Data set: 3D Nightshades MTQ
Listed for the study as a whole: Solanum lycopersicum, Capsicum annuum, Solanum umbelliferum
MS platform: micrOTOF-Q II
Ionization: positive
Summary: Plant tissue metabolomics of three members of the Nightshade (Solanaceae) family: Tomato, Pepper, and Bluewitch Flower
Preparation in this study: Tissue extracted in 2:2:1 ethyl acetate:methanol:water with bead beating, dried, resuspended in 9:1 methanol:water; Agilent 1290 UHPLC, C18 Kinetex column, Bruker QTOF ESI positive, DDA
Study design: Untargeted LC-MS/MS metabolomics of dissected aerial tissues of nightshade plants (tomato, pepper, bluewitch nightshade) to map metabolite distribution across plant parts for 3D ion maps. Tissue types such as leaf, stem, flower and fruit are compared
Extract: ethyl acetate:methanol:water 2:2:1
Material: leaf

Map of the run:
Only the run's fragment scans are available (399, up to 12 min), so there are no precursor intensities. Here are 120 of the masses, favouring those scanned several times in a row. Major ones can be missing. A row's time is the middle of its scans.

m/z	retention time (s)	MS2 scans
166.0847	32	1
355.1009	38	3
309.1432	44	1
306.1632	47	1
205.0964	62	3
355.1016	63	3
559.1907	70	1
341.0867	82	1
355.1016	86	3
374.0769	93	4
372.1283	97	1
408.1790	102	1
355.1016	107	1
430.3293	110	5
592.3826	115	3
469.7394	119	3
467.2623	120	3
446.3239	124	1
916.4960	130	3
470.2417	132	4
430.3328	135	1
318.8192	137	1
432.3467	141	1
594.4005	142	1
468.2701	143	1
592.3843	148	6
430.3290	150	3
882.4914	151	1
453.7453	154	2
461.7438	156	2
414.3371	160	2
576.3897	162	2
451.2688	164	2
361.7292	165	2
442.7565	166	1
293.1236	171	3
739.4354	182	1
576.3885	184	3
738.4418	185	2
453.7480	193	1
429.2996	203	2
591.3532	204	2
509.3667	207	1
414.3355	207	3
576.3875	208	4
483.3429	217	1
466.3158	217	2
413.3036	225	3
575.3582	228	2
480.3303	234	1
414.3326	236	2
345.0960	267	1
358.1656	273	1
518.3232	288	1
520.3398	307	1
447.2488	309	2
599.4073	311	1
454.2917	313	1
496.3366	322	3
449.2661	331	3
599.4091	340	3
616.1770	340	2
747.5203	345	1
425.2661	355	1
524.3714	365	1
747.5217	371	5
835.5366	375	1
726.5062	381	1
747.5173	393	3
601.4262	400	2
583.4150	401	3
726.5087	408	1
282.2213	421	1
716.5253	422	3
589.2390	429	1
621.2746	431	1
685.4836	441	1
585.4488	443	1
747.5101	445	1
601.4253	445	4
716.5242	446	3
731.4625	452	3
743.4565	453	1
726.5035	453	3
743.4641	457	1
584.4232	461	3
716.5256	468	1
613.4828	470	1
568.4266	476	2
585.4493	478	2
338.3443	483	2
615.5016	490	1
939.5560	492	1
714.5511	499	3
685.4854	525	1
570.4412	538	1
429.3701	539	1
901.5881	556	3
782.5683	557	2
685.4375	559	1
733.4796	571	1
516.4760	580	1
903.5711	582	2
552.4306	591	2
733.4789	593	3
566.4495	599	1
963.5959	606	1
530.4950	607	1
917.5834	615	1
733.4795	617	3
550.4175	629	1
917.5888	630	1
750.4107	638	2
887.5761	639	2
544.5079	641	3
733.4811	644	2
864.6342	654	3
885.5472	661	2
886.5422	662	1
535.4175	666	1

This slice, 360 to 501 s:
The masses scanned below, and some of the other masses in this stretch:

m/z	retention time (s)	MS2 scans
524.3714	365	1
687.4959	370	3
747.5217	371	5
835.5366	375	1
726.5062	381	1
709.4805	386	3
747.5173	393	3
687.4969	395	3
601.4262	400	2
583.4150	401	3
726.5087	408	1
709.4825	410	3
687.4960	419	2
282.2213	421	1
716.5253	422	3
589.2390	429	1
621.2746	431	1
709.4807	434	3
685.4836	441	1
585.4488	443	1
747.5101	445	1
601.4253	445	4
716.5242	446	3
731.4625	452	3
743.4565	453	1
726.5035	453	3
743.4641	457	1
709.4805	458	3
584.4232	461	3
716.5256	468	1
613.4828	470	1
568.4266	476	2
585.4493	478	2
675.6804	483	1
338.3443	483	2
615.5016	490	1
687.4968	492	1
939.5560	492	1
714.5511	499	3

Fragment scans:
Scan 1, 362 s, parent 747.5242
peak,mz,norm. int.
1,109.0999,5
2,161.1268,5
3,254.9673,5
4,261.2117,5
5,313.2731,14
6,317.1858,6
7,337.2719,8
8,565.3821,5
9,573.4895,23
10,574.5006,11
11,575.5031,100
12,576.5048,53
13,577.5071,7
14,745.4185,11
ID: Likely formula C40H75O10P ([M+H]+, ion C40H76O10P+). (p = 0.87). Likely class: Glycerophospholipids. A better scan would help confirm this.
Assigned peaks:
- 109.0999 = C8H13+
- 313.2731 = C19H37O3+
- 337.2719 = C21H37O3+
- 565.3821 = C29H58O8P+
- 573.4895 = C37H65O4+
- 575.5031 = C37H67O4+

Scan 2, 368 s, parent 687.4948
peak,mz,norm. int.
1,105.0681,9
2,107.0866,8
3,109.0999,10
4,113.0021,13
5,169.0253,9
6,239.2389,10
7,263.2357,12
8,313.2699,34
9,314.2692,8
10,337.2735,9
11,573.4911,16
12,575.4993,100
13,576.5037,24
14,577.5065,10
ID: [M+H]+ of C38H71O8P; a weak lead is CCCCCC=CCC=CCCCCCCCC(=O)OC(COC(=O)CCCCCCCCCCCCCCC)COP(=O)(O)OC or something close to it. (p = 0.60). Likely class: Glycerophospholipids.
Assigned peaks:
- 105.0681 = C8H9+
- 107.0866 = C8H11+
- 109.0999 = C8H13+
- 169.0253 = C4H10O5P+
- 263.2357 = C18H31O+
- 313.2699 = C19H37O3+
- 337.2735 = C21H37O3+
- 573.4911 = C37H65O4+

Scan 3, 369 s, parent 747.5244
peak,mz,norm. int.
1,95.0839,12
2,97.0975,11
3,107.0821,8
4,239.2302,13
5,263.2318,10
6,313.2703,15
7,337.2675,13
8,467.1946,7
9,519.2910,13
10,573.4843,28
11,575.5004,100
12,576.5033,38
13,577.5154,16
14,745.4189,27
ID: Likely formula C40H75O10P ([M+H]+, ion C40H76O10P+). (p = 0.92). Likely class: Glycerophospholipids. A better scan would help confirm this.
Assigned peaks:
- 95.0839 = C7H11+
- 313.2703 = C19H37O3+
- 573.4843 = C37H65O4+
- 575.5004 = C37H67O4+

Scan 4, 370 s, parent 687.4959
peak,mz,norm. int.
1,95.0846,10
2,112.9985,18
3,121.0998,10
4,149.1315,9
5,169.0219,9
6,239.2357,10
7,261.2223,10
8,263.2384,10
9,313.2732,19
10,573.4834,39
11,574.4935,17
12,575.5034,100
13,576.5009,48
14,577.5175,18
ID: [M+H]+ of C38H71O8P; a weak lead is CCCCCC=CCC=CCCCCCCCC(=O)OC(COC(=O)CCCCCCCCCCCCCCC)COP(=O)(O)OC or something close to it. (p = 0.60). Likely class: Glycerophospholipids.
Assigned peaks:
- 95.0846 = C7H11+
- 112.9985 = CH6O4P+
- 121.0998 = C9H13+
- 149.1315 = C11H17+
- 239.2357 = C16H31O+
- 261.2223 = C18H29O+
- 263.2384 = C18H31O+
- 313.2732 = C19H37O3+
- 575.5034 = C37H67O4+
- 577.5175 = C37H69O4+

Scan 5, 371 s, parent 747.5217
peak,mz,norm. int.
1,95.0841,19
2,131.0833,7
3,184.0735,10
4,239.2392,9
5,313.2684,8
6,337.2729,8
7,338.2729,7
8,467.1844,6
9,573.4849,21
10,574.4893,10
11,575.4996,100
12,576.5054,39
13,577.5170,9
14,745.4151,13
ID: Likely formula C40H75O10P ([M+H]+, ion C40H76O10P+). (p = 0.93).
Assigned peaks:
- 95.0841 = C7H11+
- 131.0833 = C10H11+
- 337.2729 = C21H37O3+
- 573.4849 = C37H65O4+
- 577.5170 = C37H69O4+

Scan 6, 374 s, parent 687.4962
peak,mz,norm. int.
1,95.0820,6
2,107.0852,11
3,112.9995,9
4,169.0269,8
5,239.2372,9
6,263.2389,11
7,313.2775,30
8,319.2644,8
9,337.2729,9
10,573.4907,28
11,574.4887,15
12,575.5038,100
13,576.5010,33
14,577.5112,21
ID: [M+H]+ of C38H71O8P; a weak lead is CCCCCC=CCC=CCCCCCCCC(=O)OC(COC(=O)CCCCCCCCCCCCCCC)COP(=O)(O)OC or something close to it. (p = 0.60). Likely class: Glycerophospholipids.
Assigned peaks:
- 107.0852 = C8H11+
- 112.9995 = CH6O4P+
- 239.2372 = C16H31O+
- 263.2389 = C18H31O+
- 319.2644 = C21H35O2+
- 337.2729 = C21H37O3+
- 573.4907 = C37H65O4+
- 575.5038 = C37H67O4+

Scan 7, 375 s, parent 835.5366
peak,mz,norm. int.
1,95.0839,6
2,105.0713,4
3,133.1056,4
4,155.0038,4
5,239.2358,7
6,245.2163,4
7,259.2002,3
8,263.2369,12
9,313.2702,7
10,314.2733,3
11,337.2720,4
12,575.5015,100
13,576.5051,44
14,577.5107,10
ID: Tentatively the lipid PI 34:2 (C43H79O13P, [M+H]+). (p = 0.62).
Assigned peaks:
- 95.0839 = C7H11+
- 239.2358 = C16H31O+
- 263.2369 = C18H31O+
- 313.2702 = C19H37O3+
- 575.5015 = C37H67O4+

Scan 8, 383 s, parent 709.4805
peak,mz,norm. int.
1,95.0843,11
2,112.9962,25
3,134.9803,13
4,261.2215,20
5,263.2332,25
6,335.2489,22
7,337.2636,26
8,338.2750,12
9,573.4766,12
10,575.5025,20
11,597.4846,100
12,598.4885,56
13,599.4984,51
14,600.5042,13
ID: [M+H]+ of C40H69O8P; a weak lead is CCC=CCC=CCC=CCCCCCCCC(=O)OC(COC(=O)CCCCCCCC=CCC=CCCCCC)COP(=O)(O)OC or something close to it. (p = 0.58).
Candidates for C40H69O8P [M+H]+, with the chance of each:
- 14% CCC=CCC=CCC=CCCCCCCCC(=O)OC(COC(=O)CCCCCCCC=CCC=CCCCCC)COP(=O)(O)OC
- 9% CCC=CCC=CCC=CCCCCCCCCCC(=O)OC(COC(=O)CCCCCCCC=CCC=CCCC)COP(=O)(O)OC
- 7% CCC=CCC=CCC=CCCCCCC(=O)OC(COC(=O)CCCCCCCCCC=CCC=CCCCCC)COP(=O)(O)OC
- 7% CCC=CCC=CCC=CCC=CCCCCCCCCC(=O)OC(COC(=O)CCCCCCCC=CCCCC)COP(=O)(O)OC
- 6% CCC=CCC=CCC=CCC=CCCCCC(=O)OC(COC(=O)CCCCCCCC=CCCCCCCCC)COP(=O)(O)OC
- 57% none of these
Assigned peaks:
- 95.0843 = C7H11+
- 261.2215 = C18H29O+
- 263.2332 = C18H31O+
- 575.5025 = C37H67O4+
- 597.4846 = C39H65O4+

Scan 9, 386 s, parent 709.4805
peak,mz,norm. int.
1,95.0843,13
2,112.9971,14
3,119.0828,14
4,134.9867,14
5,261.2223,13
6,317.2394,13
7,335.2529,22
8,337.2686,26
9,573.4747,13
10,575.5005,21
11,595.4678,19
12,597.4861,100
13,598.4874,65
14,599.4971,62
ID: [M+H]+ of C40H69O8P; a weak lead is CCC=CCC=CCC=CCCCCCCCC(=O)OC(COC(=O)CCCCCCCC=CCC=CCCCCC)COP(=O)(O)OC or something close to it. A better scan would help confirm this. (p = 0.59).
Assigned peaks:
- 95.0843 = C7H11+
- 261.2223 = C18H29O+
- 335.2529 = C21H35O3+
- 337.2686 = C21H37O3+
- 575.5005 = C37H67O4+
- 597.4861 = C39H65O4+

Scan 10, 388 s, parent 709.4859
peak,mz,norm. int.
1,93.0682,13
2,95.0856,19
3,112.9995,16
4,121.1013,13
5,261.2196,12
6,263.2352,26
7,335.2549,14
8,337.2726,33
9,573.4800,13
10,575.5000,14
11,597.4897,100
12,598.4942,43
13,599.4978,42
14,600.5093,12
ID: Likely formula C38H71O8P ([M+Na]+, ion C38H71NaO8P+). This ion alone may not settle the call. (p = 0.71).
Assigned peaks:
- 95.0856 = C7H11+
- 121.1013 = C9H13+
- 599.4978 = C37H68NaO4+

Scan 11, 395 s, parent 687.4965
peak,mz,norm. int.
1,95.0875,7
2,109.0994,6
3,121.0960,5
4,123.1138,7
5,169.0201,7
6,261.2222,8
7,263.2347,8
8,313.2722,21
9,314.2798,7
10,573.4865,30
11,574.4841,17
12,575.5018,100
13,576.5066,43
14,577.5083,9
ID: [M+H]+ of C38H71O8P; a weak lead is CCCCCC=CCC=CCCCCCCCC(=O)OC(COC(=O)CCCCCCCCCCCCCCC)COP(=O)(O)OC or something close to it. (p = 0.60). Likely class: Glycerophospholipids.
Assigned peaks:
- 109.0994 = C8H13+
- 261.2222 = C18H29O+
- 263.2347 = C18H31O+
- 313.2722 = C19H37O3+
- 573.4865 = C37H65O4+
- 575.5018 = C37H67O4+

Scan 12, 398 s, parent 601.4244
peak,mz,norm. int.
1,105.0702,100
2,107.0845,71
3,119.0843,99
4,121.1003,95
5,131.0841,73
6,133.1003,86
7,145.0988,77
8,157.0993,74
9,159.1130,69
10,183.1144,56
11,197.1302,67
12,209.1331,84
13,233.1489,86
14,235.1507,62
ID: Ion formula C40H57O4+; adduct and structure open. (p = 0.99).
Assigned peaks:
- 105.0702 = C8H9+
- 107.0845 = C8H11+
- 119.0843 = C9H11+
- 121.1003 = C9H13+
- 131.0841 = C10H11+
- 133.1003 = C10H13+
- 145.0988 = C11H13+
- 157.0993 = C12H13+
- 183.1144 = C14H15+
- 197.1302 = C15H17+
- 209.1331 = C16H17+

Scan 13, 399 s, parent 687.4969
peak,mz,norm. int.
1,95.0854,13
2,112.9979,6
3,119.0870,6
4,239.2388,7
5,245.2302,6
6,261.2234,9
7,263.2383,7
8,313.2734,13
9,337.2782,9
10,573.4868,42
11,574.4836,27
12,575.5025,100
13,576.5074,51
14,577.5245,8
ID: [M+H]+ of C38H71O8P; a weak lead is CCCCCC=CCC=CCCCCCCCC(=O)OC(COC(=O)CCCCCCCCCCCCCCC)COP(=O)(O)OC or something close to it. (p = 0.60). Likely class: Glycerophospholipids.
Assigned peaks:
- 95.0854 = C7H11+
- 112.9979 = CH6O4P+
- 239.2388 = C16H31O+
- 263.2383 = C18H31O+
- 313.2734 = C19H37O3+
- 573.4868 = C37H65O4+
- 575.5025 = C37H67O4+

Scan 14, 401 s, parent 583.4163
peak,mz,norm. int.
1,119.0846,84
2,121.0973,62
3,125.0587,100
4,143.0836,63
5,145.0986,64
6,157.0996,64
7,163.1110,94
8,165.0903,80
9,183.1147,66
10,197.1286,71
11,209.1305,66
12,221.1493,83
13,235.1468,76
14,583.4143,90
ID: Tentative composition C40H55O3+. (p = 0.80).
Assigned peaks:
- 119.0846 = C9H11+
- 125.0587 = C7H9O2+
- 143.0836 = C11H11+
- 157.0996 = C12H13+
- 163.1110 = C11H15O+
- 165.0903 = C10H13O2+
- 183.1147 = C14H15+
- 209.1305 = C16H17+
- 235.1468 = C18H19+
- 583.4143 = C40H55O3+ (precursor)

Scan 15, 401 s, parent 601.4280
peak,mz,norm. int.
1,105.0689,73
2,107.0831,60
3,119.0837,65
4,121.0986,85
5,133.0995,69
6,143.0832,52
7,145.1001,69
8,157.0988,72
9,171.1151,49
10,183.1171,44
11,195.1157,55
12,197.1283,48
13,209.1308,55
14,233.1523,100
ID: Tentative composition C40H57O4+. (p = 0.89). Likely class: Prenol lipids.
Candidates for C40H56O4 [M+H]+, with the chance of each:
- 7% 9'-cis-neoxanthin, CC(C=C=C1C(C)(C)CC(O)CC1(C)O)=CC=CC(C)=CC=CC=C(C)C=CC=C(C)C=CC12OC1(C)CC(O)CC2(C)C
- 6% violaxanthin, CC(C=CC=C(C)C=CC12OC1(C)CC(O)CC2(C)C)=CC=CC=C(C)C=CC=C(C)C=CC12OC1(C)CC(O)CC2(C)C
- 4% Nostoxanthin, CC(C=CC=C(C)C=CC1=C(C)CC(O)C(O)C1(C)C)=CC=CC=C(C)C=CC=C(C)C=CC1=C(C)CC(O)C(O)C1(C)C
- 83% none of these
Assigned peaks:
- 105.0689 = C8H9+
- 119.0837 = C9H11+
- 133.0995 = C10H13+
- 143.0832 = C11H11+
- 145.1001 = C11H13+
- 157.0988 = C12H13+
- 171.1151 = C13H15+
- 183.1171 = C14H15+
- 195.1157 = C15H15+
- 209.1308 = C16H17+
- 233.1523 = C15H21O2+

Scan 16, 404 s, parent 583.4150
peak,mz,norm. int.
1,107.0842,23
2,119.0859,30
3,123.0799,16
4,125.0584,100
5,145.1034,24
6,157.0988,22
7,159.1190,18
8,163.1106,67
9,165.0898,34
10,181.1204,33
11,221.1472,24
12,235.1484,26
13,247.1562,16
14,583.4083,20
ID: Tentative composition C40H55O3+. (p = 0.56).
Candidates for C40H54O3 [M+H]+, with the chance of each:
- 22% Adonixanthin, CC(C=CC=C(C)C=CC1=C(C)CC(O)CC1(C)C)=CC=CC=C(C)C=CC=C(C)C=CC1=C(C)C(=O)C(O)CC1(C)C
- 8% fritschiellaxanthin, CC(C=CC=C(C)C=CC1=C(C)C(=O)C(O)CC1(C)C)=CC=CC=C(C)C=CC=C(C)C=CC1C(C)=CC(O)CC1(C)C
- 3% 7,8-Didehydrodeepoxysalmoxanthin/ Gobiusxanthin, CC(C#CC1=C(C)CC(O)CC1(C)C)=CC=CC(C)=CC=CC=C(C)C=CC=C(C)C=CC1(O)C(C)=CC(O)CC1(C)C
- 3% Capsanthone, CC(C=CC=C(C)C=CC(=O)C1(C)CC(=O)CC1(C)C)=CC=CC=C(C)C=CC=C(C)C=CC1=C(C)CC(O)CC1(C)C
- 64% none of these
Assigned peaks:
- 107.0842 = C8H11+
- 119.0859 = C9H11+
- 123.0799 = C8H11O+
- 125.0584 = C7H9O2+
- 157.0988 = C12H13+
- 163.1106 = C11H15O+
- 165.0898 = C10H13O2+
- 181.1204 = C11H17O2+
- 235.1484 = C18H19+
- 583.4083 = C40H55O3+ (precursor)

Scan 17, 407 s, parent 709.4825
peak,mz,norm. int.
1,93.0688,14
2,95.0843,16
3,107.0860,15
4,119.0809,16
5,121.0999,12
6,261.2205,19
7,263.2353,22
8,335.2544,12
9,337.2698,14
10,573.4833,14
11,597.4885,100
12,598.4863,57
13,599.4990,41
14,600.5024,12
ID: [M+H]+ of C40H69O8P; a weak lead is CCC=CCC=CCC=CCCCCCCCC(=O)OC(COC(=O)CCCCCCCC=CCC=CCCCCC)COP(=O)(O)OC or something close to it. (p = 0.58).
Assigned peaks:
- 93.0688 = C7H9+
- 95.0843 = C7H11+
- 107.0860 = C8H11+
- 121.0999 = C9H13+
- 261.2205 = C18H29O+
- 263.2353 = C18H31O+
- 335.2544 = C21H35O3+
- 337.2698 = C21H37O3+
- 597.4885 = C39H65O4+

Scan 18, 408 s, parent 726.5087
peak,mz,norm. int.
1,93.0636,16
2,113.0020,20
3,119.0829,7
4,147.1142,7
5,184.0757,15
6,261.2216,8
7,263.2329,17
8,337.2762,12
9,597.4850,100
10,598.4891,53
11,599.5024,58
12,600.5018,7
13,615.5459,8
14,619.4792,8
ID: Tentative composition C40H73NO8P+. This ion alone may not settle the call. (p = 0.84).
Assigned peaks:
- 184.0757 = C12H10NO+
- 261.2216 = C18H29O+
- 263.2329 = C18H31O+
- 598.4891 = C35H69NO4P+
- 599.5024 = C39H67O4+
- 619.4792 = C38H68O4P+

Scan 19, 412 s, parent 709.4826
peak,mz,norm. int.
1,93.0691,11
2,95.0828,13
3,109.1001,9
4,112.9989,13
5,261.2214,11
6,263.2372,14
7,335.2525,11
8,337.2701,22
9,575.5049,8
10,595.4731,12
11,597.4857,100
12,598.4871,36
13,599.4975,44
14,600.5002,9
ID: [M+H]+ of C40H69O8P; a weak lead is CCC=CCC=CCC=CCCCCCCCC(=O)OC(COC(=O)CCCCCCCC=CCC=CCCCCC)COP(=O)(O)OC or something close to it. A better scan would help confirm this. (p = 0.54).
Assigned peaks:
- 93.0691 = C7H9+
- 109.1001 = C8H13+
- 112.9989 = CH6O4P+
- 261.2214 = C18H29O+
- 263.2372 = C18H31O+
- 337.2701 = C21H37O3+
- 575.5049 = C37H67O4+
- 597.4857 = C39H65O4+

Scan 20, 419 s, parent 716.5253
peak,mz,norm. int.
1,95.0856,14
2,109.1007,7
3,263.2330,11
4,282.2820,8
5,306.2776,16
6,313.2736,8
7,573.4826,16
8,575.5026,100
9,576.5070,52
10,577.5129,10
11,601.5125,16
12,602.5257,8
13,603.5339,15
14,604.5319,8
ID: Likely formula C39H74NO8P ([M+H]+, ion C39H75NO8P+). (p = 0.99). Likely class: Glycerophospholipids.
Assigned peaks:
- 95.0856 = C7H11+
- 109.1007 = C8H13+
- 263.2330 = C18H31O+
- 306.2776 = C20H36NO+
- 313.2736 = C19H37O3+
- 575.5026 = C37H67O4+
- 576.5070 = C33H71NO4P+
- 602.5257 = C35H73NO4P+
- 604.5319 = C38H70NO4+

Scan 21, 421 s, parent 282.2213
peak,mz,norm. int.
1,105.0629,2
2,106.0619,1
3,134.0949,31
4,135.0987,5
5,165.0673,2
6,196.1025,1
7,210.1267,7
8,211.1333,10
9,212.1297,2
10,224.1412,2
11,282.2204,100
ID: [M+H]+ of C20H27N; best candidate, uncertain: N-phenyl-4-(2,4,4-trimethylpentan-2-yl)aniline, CC(C)(C)CC(C)(C)c1ccc(Nc2ccccc2)cc1. (p = 0.57).
Candidates for C20H27N [M+H]+, with the chance of each:
- 57% N-phenyl-4-(2,4,4-trimethylpentan-2-yl)aniline, CC(C)(C)CC(C)(C)c1ccc(Nc2ccccc2)cc1
- 10% DBDPA, CC(C)(C)c1ccc(Nc2ccc(C(C)(C)C)cc2)cc1
- 6% 4-(2-methylheptan-2-yl)-N-phenylaniline, CCCCCC(C)(C)c1ccc(Nc2ccccc2)cc1
- 27% none of these
Assigned peaks:
- 134.0949 = C9H12N+
- 210.1267 = C15H16N+ (C5H12 lost)
- 224.1412 = C16H18N+ (C4H10 lost)
- 282.2204 = C20H28N+ (precursor)

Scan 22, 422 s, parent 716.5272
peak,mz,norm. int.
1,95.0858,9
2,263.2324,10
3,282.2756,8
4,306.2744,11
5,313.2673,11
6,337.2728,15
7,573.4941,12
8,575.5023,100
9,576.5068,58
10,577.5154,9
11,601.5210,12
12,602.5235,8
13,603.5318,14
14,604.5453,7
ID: Likely formula C39H74NO8P ([M+H]+, ion C39H75NO8P+). (p = 0.98). Likely class: Glycerophospholipids.
Assigned peaks:
- 95.0858 = C7H11+
- 282.2756 = C18H36NO+
- 306.2744 = C20H36NO+
- 337.2728 = C21H37O3+
- 575.5023 = C37H67O4+
- 576.5068 = C33H71NO4P+
- 602.5235 = C35H73NO4P+

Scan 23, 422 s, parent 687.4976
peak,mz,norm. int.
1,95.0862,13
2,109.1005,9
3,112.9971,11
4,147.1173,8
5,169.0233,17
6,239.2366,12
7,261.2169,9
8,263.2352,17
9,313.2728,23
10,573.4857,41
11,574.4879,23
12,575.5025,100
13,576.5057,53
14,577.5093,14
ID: [M+H]+ of C38H71O8P; a weak lead is CCCCCC=CCC=CCCCCCCCC(=O)OC(COC(=O)CCCCCCCCCCCCCCC)COP(=O)(O)OC or something close to it. (p = 0.60). Likely class: Glycerophospholipids.
Assigned peaks:
- 95.0862 = C7H11+
- 109.1005 = C8H13+
- 147.1173 = C11H15+
- 239.2366 = C16H31O+
- 263.2352 = C18H31O+
- 313.2728 = C19H37O3+
- 573.4857 = C37H65O4+
- 575.5025 = C37H67O4+

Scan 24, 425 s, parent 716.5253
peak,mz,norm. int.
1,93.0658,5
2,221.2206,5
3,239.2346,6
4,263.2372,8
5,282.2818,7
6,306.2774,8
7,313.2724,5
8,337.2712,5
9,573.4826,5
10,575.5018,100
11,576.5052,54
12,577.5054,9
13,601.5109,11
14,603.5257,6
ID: Likely formula C39H74NO8P ([M+H]+, ion C39H75NO8P+). (p = 0.99).
Assigned peaks:
- 239.2346 = C16H31O+
- 263.2372 = C18H31O+
- 306.2774 = C20H36NO+
- 313.2724 = C19H37O3+
- 337.2712 = C21H37O3+
- 575.5018 = C37H67O4+
- 576.5052 = C33H71NO4P+

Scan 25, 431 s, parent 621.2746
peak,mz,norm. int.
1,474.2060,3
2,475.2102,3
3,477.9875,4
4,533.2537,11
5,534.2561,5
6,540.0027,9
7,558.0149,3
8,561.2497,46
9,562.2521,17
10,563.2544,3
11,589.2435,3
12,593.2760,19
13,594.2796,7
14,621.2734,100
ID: Tentative composition C36H37N4O6+. (p = 0.69). Likely class: Tetrapyrroles and derivatives.
Assigned peaks:
- 533.2537 = C33H33N4O3+ (C3H4O3 lost)
- 561.2497 = C34H33N4O4+ (C2H4O2 lost)
- 589.2435 = C35H33N4O5+ (CH4O lost)
- 593.2760 = C35H37N4O5+ (CO lost)
- 621.2734 = C36H37N4O6+ (precursor)

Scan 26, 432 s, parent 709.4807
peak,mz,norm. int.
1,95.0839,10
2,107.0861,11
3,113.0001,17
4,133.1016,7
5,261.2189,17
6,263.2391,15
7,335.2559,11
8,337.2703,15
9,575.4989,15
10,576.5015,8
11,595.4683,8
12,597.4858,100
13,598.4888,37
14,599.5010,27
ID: Likely formula C40H69O8P ([M+H]+, ion C40H70O8P+). (p = 0.74).
Candidates for C40H69O8P [M+H]+, with the chance of each:
- 23% CCC=CCC=CCC=CCCCCCCCC(=O)OC(COC(=O)CCCCCCCC=CCC=CCCCCC)COP(=O)(O)OC
- 9% CCC=CCC=CCC=CCCCCCCCCCC(=O)OC(COC(=O)CCCCCCCC=CCC=CCCC)COP(=O)(O)OC
- 6% CCC=CCC=CCC=CCCCCCC(=O)OC(COC(=O)CCCCCCCCCC=CCC=CCCCCC)COP(=O)(O)OC
- 5% CCC=CCC=CCC=CCC=CCCCCC(=O)OC(COC(=O)CCCCCCCC=CCCCCCCCC)COP(=O)(O)OC
- 5% CCC=CCC=CCC=CCC=CCCCCCCCCC(=O)OC(COC(=O)CCCCCCCC=CCCCC)COP(=O)(O)OC
- 52% none of these
Assigned peaks:
- 95.0839 = C7H11+
- 107.0861 = C8H11+
- 113.0001 = CH6O4P+
- 133.1016 = C10H13+
- 261.2189 = C18H29O+
- 335.2559 = C21H35O3+
- 337.2703 = C21H37O3+
- 597.4858 = C39H65O4+
- 599.5010 = C39H67O4+

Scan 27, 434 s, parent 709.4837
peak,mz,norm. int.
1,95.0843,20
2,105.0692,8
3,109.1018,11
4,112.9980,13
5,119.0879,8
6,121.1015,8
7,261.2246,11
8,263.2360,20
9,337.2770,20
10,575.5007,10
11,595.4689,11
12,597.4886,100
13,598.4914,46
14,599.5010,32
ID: [M+H]+ of C40H69O8P; a weak lead is CCC=CCC=CCC=CCCCCCCCC(=O)OC(COC(=O)CCCCCCCC=CCC=CCCCCC)COP(=O)(O)OC or something close to it. A better scan would help confirm this. (p = 0.59).
Assigned peaks:
- 95.0843 = C7H11+
- 105.0692 = C8H9+
- 109.1018 = C8H13+
- 112.9980 = CH6O4P+
- 121.1015 = C9H13+
- 263.2360 = C18H31O+
- 575.5007 = C37H67O4+
- 597.4886 = C39H65O4+
- 599.5010 = C39H67O4+

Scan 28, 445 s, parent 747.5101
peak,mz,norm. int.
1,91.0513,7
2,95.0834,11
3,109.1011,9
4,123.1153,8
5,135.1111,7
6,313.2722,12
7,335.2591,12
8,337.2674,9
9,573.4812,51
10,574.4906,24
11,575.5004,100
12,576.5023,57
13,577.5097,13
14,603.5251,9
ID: Likely formula C40H75O10P ([M+H]+, ion C40H76O10P+). (p = 0.79).
Assigned peaks:
- 95.0834 = C7H11+
- 109.1011 = C8H13+
- 123.1153 = C9H15+
- 313.2722 = C19H37O3+
- 335.2591 = C21H35O3+
- 575.5004 = C37H67O4+

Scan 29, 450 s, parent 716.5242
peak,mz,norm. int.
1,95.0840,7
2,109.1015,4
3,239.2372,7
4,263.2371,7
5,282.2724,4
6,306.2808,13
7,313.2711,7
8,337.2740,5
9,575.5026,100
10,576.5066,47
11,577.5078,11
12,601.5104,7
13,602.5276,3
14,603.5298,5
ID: Tentatively the lipid PE 34:2 (C39H74NO8P, [M+H]+). (p = 0.52).
Assigned peaks:
- 95.0840 = C7H11+
- 239.2372 = C16H31O+
- 263.2371 = C18H31O+
- 306.2808 = C20H36NO+
- 313.2711 = C19H37O3+
- 337.2740 = C21H37O3+
- 575.5026 = C37H67O4+

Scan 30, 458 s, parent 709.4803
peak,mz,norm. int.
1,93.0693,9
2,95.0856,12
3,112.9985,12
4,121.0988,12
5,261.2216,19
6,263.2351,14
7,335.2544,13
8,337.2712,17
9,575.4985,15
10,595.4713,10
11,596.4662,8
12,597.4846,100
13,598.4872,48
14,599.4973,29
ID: Likely CCC=CCC=CCC=CCCCCCCCC(=O)OC(COC(=O)CCCCCCCC=CCC=CCCCCC)COP(=O)(O)OC or a close isomer (C40H69O8P, [M+H]+). (p = 0.74).
Candidates for C40H69O8P [M+H]+, with the chance of each:
- 34% CCC=CCC=CCC=CCCCCCCCC(=O)OC(COC(=O)CCCCCCCC=CCC=CCCCCC)COP(=O)(O)OC
- 4% CCC=CCC=CCC=CCC=CCCCCCCCCC(=O)OC(COC(=O)CCCCCCCC=CCCCC)COP(=O)(O)OC
- 62% none of these
Assigned peaks:
- 93.0693 = C7H9+
- 95.0856 = C7H11+
- 112.9985 = CH6O4P+
- 121.0988 = C9H13+
- 261.2216 = C18H29O+
- 263.2351 = C18H31O+
- 335.2544 = C21H35O3+
- 337.2712 = C21H37O3+
- 597.4846 = C39H65O4+

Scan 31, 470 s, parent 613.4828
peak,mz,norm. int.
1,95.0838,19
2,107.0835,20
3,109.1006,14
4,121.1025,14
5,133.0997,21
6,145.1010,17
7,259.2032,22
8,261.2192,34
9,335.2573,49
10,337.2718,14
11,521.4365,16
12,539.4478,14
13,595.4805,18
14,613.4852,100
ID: Likely formula C39H64O5 ([M+H]+, ion C39H65O5+). (p = 0.91). Likely class: Glycerolipids.
Assigned peaks:
- 95.0838 = C7H11+
- 107.0835 = C8H11+
- 109.1006 = C8H13+
- 121.1025 = C9H13+
- 133.0997 = C10H13+
- 145.1010 = C11H13+
- 259.2032 = C18H27O+
- 261.2192 = C18H29O+
- 335.2573 = C21H35O3+
- 337.2718 = C21H37O3+
- 521.4365 = C36H57O2+ (C3H8O3 lost)
- 539.4478 = C36H59O3+ (C3H6O2 lost)
- 613.4852 = C39H65O5+ (precursor)

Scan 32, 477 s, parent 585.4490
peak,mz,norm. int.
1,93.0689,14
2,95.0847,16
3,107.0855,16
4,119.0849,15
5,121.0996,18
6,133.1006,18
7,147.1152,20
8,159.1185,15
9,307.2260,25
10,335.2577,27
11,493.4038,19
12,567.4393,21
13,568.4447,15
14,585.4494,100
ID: Tentative composition C37H61O5+.
Assigned peaks:
- 93.0689 = C7H9+
- 95.0847 = C7H11+
- 107.0855 = C8H11+
- 119.0849 = C9H11+
- 121.0996 = C9H13+
- 133.1006 = C10H13+
- 147.1152 = C11H15+
- 307.2260 = C19H31O3+
- 335.2577 = C21H35O3+
- 493.4038 = C34H53O2+ (C3H8O3 lost)
- 567.4393 = C37H59O4+ (H2O lost)
- 585.4494 = C37H61O5+ (precursor)

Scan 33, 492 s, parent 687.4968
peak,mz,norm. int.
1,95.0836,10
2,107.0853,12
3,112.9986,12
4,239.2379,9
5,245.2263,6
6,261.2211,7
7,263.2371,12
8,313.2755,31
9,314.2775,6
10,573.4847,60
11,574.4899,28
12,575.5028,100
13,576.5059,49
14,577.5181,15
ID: [M+H]+ of C38H71O8P; a weak lead is CCCCCC=CCC=CCCCCCCCC(=O)OC(COC(=O)CCCCCCCCCCCCCCC)COP(=O)(O)OC or something close to it. (p = 0.59). Likely class: Glycerophospholipids.
Assigned peaks:
- 95.0836 = C7H11+
- 107.0853 = C8H11+
- 112.9986 = CH6O4P+
- 239.2379 = C16H31O+
- 245.2263 = C18H29+
- 261.2211 = C18H29O+
- 263.2371 = C18H31O+
- 313.2755 = C19H37O3+
- 573.4847 = C37H65O4+
- 575.5028 = C37H67O4+
- 577.5181 = C37H69O4+

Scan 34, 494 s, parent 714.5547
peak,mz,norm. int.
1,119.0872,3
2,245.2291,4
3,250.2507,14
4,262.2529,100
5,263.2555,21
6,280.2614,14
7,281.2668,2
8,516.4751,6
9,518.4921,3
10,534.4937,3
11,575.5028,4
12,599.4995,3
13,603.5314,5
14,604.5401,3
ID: Tentatively the lipid HexCer 34:2;O3 (C40H75NO9, [M+H]+). (p = 0.51).
Assigned peaks:
- 250.2507 = C17H32N+
- 262.2529 = C18H32N+
- 280.2614 = C18H34NO+
- 516.4751 = C34H62NO2+
- 603.5314 = C39H71O4+

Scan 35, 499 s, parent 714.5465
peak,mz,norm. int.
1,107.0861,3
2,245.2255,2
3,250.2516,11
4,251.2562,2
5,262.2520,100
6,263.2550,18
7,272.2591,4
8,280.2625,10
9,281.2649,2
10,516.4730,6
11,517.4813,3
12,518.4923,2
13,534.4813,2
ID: Tentatively the lipid HexCer 34:2;O3 (C40H75NO9, [M+H]+). (p = 0.53).
Assigned peaks:
- 250.2516 = C17H32N+
- 262.2520 = C18H32N+
- 280.2625 = C18H34NO+
- 516.4730 = C34H62NO2+

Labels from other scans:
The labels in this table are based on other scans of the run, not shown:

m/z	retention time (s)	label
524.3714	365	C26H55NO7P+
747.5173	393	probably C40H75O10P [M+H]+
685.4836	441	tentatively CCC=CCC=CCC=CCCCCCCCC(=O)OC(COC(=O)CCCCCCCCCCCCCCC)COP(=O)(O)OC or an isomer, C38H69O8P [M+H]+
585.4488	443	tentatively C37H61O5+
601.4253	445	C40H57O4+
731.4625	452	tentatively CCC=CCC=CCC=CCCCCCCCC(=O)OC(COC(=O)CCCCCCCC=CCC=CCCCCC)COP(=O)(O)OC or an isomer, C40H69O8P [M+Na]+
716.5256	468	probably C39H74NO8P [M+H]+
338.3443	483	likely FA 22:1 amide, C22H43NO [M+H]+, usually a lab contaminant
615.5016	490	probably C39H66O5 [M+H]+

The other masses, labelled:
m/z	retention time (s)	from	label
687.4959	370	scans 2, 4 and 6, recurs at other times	tentatively CCCCCC=CCC=CCCCCCCCC(=O)OC(COC(=O)CCCCCCCCCCCCCCC)COP(=O)(O)OC or an isomer, C38H71O8P [M+H]+ (perhaps background, or a peak's tail)
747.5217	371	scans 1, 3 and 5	probably C40H75O10P [M+H]+
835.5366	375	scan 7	tentatively PI 34:2, C43H79O13P [M+H]+
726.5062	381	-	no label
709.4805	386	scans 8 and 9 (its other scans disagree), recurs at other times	tentatively CCC=CCC=CCC=CCCCCCCCC(=O)OC(COC(=O)CCCCCCCC=CCC=CCCCCC)COP(=O)(O)OC or an isomer, C40H69O8P [M+H]+ (perhaps background, or a peak's tail)
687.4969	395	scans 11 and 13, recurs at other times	tentatively CCCCCC=CCC=CCCCCCCCC(=O)OC(COC(=O)CCCCCCCCCCCCCCC)COP(=O)(O)OC or an isomer, C38H71O8P [M+H]+ (perhaps background, or a peak's tail)
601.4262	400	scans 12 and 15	C40H57O4+
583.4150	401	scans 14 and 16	tentatively C40H55O3+
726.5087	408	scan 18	tentatively C40H73NO8P+
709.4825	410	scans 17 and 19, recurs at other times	tentatively CCC=CCC=CCC=CCCCCCCCC(=O)OC(COC(=O)CCCCCCCC=CCC=CCCCCC)COP(=O)(O)OC or an isomer, C40H69O8P [M+H]+ (perhaps background, or a peak's tail)
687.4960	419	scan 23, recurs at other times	tentatively CCCCCC=CCC=CCCCCCCCC(=O)OC(COC(=O)CCCCCCCCCCCCCCC)COP(=O)(O)OC or an isomer, C38H71O8P [M+H]+ (perhaps background, or a peak's tail)
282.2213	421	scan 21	tentatively N-phenyl-4-(2,4,4-trimethylpentan-2-yl)aniline, C20H27N [M+H]+, usually a lab contaminant
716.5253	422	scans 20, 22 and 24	probably C39H74NO8P [M+H]+
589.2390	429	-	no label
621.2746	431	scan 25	tentatively C36H37N4O6+
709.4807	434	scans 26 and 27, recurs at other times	tentatively CCC=CCC=CCC=CCCCCCCCC(=O)OC(COC(=O)CCCCCCCC=CCC=CCCCCC)COP(=O)(O)OC or an isomer, C40H69O8P [M+H]+ (perhaps background, or a peak's tail)
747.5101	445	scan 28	probably C40H75O10P [M+H]+
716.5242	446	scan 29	tentatively PE 34:2, C39H74NO8P [M+H]+
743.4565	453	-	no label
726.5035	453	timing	probably [M+NH4]+ of the molecule that gives 731.4625 (C40H69O8P)
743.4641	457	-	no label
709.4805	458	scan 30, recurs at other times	likely CCC=CCC=CCC=CCCCCCCCC(=O)OC(COC(=O)CCCCCCCC=CCC=CCCCCC)COP(=O)(O)OC or an isomer, C40H69O8P [M+H]+ (perhaps background, or a peak's tail)
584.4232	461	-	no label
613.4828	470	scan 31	probably C39H64O5 [M+H]+
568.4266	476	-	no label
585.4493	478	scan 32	tentatively C37H61O5+
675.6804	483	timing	probably [2M+H]+ of the molecule that gives 338.3443 (likely FA 22:1 amide), usually a lab contaminant
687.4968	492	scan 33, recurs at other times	tentatively CCCCCC=CCC=CCCCCCCCC(=O)OC(COC(=O)CCCCCCCCCCCCCCC)COP(=O)(O)OC or an isomer, C38H71O8P [M+H]+ (perhaps background, or a peak's tail)
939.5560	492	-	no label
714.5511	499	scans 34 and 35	tentatively HexCer 34:2;O3, C40H75NO9 [M+H]+

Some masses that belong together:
- At 452 s, 2 masses probably come from one molecule, tentatively CCC=CCC=CCC=CCCCCCCCC(=O)OC(COC(=O)CCCCCCCC=CCC=CCCCCC)COP(=O)(O)OC or an isomer (C40H69O8P): 731.4625 [M+Na]+ and 726.5035 [M+NH4]+.
- At 483 s, 2 masses probably come from one molecule, likely FA 22:1 amide (C22H43NO), usually a lab contaminant: 338.3443 [M+H]+ and 675.6804 [2M+H]+.